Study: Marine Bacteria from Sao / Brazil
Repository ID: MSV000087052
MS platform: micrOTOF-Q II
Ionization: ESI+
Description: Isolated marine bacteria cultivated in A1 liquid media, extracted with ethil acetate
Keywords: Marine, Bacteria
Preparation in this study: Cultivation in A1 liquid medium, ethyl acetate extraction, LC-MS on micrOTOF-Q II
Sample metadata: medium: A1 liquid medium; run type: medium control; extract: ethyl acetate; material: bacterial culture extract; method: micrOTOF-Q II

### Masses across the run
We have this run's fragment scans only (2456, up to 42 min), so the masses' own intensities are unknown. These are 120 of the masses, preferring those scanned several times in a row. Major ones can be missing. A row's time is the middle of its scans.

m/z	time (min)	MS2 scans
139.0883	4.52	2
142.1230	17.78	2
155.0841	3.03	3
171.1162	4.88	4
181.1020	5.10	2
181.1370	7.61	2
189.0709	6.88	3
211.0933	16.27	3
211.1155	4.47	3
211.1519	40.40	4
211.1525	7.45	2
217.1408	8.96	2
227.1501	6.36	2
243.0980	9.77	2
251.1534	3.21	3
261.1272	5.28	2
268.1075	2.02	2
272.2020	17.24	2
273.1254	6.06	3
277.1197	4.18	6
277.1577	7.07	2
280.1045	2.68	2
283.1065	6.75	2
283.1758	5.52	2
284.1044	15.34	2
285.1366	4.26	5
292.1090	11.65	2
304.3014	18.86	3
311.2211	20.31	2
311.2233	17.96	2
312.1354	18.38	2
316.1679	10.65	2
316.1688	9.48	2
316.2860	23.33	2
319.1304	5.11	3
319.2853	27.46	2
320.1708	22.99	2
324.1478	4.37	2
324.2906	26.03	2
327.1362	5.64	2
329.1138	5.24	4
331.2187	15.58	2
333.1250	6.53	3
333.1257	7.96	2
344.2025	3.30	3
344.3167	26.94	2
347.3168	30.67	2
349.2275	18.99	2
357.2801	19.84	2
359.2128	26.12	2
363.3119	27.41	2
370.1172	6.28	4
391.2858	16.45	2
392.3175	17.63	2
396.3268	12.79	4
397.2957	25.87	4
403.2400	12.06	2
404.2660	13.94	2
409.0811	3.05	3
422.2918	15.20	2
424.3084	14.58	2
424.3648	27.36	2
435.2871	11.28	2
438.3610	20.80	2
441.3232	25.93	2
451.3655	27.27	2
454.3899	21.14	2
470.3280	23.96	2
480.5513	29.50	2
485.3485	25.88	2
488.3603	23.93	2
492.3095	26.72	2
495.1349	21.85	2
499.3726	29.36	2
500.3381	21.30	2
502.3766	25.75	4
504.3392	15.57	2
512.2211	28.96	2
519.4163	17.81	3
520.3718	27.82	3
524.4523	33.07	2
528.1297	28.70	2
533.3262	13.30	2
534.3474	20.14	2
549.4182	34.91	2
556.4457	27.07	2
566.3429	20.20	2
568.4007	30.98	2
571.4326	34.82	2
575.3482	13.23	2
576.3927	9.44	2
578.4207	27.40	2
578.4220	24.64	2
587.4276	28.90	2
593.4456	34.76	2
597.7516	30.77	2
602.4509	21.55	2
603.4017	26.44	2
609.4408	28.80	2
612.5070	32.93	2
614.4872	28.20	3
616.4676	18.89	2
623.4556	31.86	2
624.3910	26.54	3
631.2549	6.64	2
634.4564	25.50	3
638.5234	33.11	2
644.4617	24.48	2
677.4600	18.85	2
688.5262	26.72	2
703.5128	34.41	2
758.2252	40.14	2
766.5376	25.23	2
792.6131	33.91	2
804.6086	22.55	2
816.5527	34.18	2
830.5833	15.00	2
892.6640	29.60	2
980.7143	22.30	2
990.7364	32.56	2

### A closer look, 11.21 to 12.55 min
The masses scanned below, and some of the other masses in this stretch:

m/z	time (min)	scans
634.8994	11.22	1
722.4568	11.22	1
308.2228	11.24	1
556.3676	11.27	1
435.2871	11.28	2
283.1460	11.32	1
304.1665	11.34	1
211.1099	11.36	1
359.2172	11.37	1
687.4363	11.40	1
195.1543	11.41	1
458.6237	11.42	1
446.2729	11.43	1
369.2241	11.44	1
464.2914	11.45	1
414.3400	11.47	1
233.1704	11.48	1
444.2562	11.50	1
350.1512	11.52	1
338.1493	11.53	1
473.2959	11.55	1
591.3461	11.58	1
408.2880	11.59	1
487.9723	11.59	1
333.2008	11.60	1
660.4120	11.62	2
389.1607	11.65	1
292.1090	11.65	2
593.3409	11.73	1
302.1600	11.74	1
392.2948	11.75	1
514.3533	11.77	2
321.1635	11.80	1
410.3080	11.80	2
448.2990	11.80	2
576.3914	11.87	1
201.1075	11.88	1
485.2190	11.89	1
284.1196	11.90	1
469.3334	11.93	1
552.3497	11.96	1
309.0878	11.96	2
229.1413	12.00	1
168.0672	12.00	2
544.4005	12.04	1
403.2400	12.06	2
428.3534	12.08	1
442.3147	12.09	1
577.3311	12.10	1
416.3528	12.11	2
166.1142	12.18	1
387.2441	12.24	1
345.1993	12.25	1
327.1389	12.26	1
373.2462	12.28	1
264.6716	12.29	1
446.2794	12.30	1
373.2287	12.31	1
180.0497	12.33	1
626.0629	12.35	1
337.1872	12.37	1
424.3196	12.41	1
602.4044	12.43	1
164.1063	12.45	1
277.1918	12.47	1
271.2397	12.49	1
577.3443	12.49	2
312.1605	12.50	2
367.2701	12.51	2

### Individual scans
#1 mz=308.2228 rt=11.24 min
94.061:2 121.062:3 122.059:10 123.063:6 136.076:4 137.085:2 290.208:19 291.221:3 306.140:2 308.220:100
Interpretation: Mass differences fit H2O to 290.208. No confident formula. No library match.

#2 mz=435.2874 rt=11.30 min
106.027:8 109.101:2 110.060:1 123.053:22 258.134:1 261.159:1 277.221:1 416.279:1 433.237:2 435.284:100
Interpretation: Fragments with one fitting formula: 109.101 C8H13+. Ranked ion formulas (unconfirmed): C24H39N2O5+ 0.17. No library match.

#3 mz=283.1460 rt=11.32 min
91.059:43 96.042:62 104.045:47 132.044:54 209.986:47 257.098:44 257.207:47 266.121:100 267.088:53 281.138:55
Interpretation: Ion formula probably C17H19N2O2+. Much of the strong signal is not assigned to this ion.

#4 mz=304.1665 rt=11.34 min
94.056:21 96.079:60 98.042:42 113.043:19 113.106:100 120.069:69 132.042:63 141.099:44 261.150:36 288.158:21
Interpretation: Fragments with one fitting formula: 113.106 C6H13N2+. No confident formula. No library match.

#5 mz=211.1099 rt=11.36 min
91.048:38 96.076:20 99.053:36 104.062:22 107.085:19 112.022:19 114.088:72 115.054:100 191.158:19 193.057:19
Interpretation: Fragments with one fitting formula: 107.085 C8H11+. No confident formula. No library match.

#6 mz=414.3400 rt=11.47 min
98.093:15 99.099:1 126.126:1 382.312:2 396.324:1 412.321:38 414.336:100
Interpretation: The ion is C27H44NO2+.

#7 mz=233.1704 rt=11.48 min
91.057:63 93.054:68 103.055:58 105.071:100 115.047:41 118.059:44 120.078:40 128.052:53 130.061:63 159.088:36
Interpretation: No confident formula. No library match.

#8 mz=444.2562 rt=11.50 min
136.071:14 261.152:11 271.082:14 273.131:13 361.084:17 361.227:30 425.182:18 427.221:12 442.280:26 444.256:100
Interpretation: No confident formula. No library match.

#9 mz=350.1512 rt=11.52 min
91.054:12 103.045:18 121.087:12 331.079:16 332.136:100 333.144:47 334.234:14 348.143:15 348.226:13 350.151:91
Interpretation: Ion formula probably C20H20N3O3+.
Annotated peaks: 332.136 C20H18N3O2+; 91.054 C7H7+

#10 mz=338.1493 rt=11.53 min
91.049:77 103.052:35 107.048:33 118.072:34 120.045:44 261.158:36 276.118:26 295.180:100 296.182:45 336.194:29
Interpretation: No confident formula. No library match.

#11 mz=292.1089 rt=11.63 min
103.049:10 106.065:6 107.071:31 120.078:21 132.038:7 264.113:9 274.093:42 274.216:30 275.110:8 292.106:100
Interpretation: Ion formula probably C17H14N3O2+. This scan alone may not settle the call.

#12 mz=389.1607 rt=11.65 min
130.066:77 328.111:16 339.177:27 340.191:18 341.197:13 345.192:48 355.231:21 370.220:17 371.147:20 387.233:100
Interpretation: Mass differences fit H2O to 371.147. No confident formula. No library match.

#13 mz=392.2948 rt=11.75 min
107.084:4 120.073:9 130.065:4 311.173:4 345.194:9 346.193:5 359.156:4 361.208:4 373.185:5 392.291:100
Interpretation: Ion formula probably C27H38NO+. This ion alone may not settle the call.

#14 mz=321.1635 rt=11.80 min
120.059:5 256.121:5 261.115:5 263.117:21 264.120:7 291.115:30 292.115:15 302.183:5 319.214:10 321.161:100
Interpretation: No confident formula. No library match.

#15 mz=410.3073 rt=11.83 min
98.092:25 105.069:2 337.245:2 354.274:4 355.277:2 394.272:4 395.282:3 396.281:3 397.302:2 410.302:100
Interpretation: Ion formula probably C27H40NO2+.

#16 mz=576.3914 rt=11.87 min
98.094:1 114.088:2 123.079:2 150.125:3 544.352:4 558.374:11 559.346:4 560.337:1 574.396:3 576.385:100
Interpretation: Ion formula probably C33H54NO7+.

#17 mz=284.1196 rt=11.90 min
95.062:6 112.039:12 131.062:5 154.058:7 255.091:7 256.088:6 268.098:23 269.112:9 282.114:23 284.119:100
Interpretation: Fragments with one fitting formula: 112.039 C5H6NO2+. No confident formula. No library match.

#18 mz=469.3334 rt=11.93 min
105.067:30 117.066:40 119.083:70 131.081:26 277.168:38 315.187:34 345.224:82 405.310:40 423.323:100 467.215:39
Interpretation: Mass differences fit CH2O2 to 423.323, CH2O2 + H2O to 405.310. No confident formula. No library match.

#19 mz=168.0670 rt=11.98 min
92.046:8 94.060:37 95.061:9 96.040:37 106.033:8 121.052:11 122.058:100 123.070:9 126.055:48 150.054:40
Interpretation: Ion formula probably C8H10NO3+.

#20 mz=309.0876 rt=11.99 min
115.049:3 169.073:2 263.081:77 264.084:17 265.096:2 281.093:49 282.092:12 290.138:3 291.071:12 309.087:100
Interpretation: [M+H]+ of C17H12N2O4, probably Flazin, O=C(O)c1cc2c([nH]c3ccccc32)c(-c2ccc(CO)o2)n1.
Possible structures for C17H12N2O4 [M+H]+ (probability): Flazin, O=C(O)c1cc2c([nH]c3ccccc32)c(-c2ccc(CO)o2)n1 (0.73); other (0.27)
Annotated peaks: 309.087 precursor; 281.093 C16H13N2O3+; 263.081 C16H11N2O2+

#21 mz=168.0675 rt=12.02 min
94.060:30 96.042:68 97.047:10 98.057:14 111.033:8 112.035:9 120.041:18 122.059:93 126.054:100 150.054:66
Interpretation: Ion formula probably C8H10NO3+.
Annotated peaks: 150.054 C8H8NO2+; 126.054 C6H8NO2+; 122.059 C7H8NO+

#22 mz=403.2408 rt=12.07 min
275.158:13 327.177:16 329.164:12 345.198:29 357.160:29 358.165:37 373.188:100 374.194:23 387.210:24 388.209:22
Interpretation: Ion formula probably C26H31N2O2+.

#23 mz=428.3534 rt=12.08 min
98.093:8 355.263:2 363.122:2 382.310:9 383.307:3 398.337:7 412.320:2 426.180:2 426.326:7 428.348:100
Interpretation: Mass differences fit CH2O to 398.337, C2H6O to 382.310. No confident formula. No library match.

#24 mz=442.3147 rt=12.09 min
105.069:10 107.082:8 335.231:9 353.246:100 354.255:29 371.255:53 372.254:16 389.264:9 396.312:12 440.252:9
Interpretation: Tentatively CC(CCC(=O)O)C1CCC2C3C(O)C(O)C4CC(O)CCC4(C)C3CC(O)C12C (C24H40O6, [M+NH4]+).
Possible structures for C24H40O6 [M+NH4]+ (probability): CC(CCC(=O)O)C1CCC2C3C(O)C(O)C4CC(O)CCC4(C)C3CC(O)C12C (0.63); CC(CCC(=O)O)C1CCC2C3C(O)CC4(O)CC(O)CCC4(C)C3CC(O)C12C (0.04); 2b-Hydroxycholate, CC(CCC(=O)O)C1CCC2C3C(O)CC4CC(O)C(O)CC4(C)C3CC(O)C12C (0.03); other (0.30)
Annotated peaks: 396.312 C23H42NO4+; 389.264 C24H37O4+; 372.254 C23H34NO3+; 371.255 C24H35O3+; 353.246 C24H33O2+; 105.069 C8H9+

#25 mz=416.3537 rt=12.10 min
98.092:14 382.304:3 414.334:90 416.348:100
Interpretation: The ion is C27H46NO2+.

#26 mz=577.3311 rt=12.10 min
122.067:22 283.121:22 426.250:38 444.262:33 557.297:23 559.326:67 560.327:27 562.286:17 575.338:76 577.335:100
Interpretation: No confident formula. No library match.

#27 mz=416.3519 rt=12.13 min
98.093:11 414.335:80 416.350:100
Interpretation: The ion is C27H46NO2+.

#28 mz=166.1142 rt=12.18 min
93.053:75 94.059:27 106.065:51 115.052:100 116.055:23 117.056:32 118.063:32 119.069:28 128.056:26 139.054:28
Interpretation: No confident formula. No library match.

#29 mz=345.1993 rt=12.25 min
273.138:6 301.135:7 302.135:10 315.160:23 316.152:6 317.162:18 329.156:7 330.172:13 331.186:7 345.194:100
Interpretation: Mass differences fit C2H4 to 317.162. Ranked ion formulas (unconfirmed): C23H25N2O+ 0.29. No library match.

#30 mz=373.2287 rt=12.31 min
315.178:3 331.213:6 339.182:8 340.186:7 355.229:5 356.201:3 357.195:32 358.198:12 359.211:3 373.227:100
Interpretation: Mass differences fit C2H2O to 331.213. Ranked ion formulas (unconfirmed): C17H33N4O3S+ 0.24. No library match.

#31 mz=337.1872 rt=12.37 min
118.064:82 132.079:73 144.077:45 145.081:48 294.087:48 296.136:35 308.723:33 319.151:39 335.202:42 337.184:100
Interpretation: No confident formula. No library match.

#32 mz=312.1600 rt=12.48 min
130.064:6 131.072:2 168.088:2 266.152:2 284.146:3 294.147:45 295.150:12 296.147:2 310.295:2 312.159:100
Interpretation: Likely formula C19H21NO3 ([M+H]+, ion C19H22NO3+).
Annotated peaks: 312.159 precursor; 294.147 C19H20NO2+; 266.152 C18H20NO+; 130.064 C9H8N+

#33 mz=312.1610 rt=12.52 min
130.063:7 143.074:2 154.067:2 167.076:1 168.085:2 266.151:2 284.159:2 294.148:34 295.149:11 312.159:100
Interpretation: Likely formula C19H21NO3 ([M+H]+, ion C19H22NO3+).
Annotated peaks: 312.159 precursor; 294.148 C19H20NO2+; 266.151 C18H20NO+; 130.063 C9H8N+

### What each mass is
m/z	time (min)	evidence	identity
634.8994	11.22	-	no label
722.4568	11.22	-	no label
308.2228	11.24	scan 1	no label
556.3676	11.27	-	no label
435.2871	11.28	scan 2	no label
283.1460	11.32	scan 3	tentatively C17H19N2O2+ (the spectrum may be mixed)
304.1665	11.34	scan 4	no label
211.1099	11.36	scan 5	no label
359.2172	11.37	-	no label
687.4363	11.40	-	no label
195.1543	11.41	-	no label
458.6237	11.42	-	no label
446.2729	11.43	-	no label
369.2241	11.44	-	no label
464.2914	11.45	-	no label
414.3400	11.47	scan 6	probably C27H44NO2+
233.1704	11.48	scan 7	no label
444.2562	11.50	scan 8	no label
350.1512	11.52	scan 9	tentatively C20H20N3O3+
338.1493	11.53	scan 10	no label
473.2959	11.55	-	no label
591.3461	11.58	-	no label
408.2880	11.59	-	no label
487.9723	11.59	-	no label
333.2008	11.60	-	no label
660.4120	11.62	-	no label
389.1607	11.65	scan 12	no label
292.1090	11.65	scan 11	tentatively C17H14N3O2+
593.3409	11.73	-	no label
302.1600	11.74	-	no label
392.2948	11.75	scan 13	tentatively C27H38NO+
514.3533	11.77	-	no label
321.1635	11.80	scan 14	no label
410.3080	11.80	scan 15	tentatively C27H40NO2+
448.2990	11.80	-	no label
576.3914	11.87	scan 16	tentatively C33H54NO7+
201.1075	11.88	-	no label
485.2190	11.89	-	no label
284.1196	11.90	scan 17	no label
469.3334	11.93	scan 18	no label
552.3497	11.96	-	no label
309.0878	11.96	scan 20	likely Flazin, C17H12N2O4 [M+H]+
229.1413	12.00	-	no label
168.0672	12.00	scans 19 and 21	tentatively C8H10NO3+
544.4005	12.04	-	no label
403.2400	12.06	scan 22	tentatively C26H31N2O2+
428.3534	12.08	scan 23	no label
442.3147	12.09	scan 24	tentatively CC(CCC(=O)O)C1CCC2C3C(O)C(O)C4CC(O)CCC4(C)C3CC(O)C12C, C24H40O6 [M+NH4]+
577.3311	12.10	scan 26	no label
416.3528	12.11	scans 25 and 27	probably C27H46NO2+
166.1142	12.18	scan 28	no label
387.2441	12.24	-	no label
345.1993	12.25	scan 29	no label
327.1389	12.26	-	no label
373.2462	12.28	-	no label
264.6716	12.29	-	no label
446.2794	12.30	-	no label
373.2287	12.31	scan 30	no label
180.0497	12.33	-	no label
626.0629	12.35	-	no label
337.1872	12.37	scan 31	no label
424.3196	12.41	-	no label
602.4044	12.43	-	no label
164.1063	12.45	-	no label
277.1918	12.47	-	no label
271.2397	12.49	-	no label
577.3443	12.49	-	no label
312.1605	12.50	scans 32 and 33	probably C19H21NO3 [M+H]+
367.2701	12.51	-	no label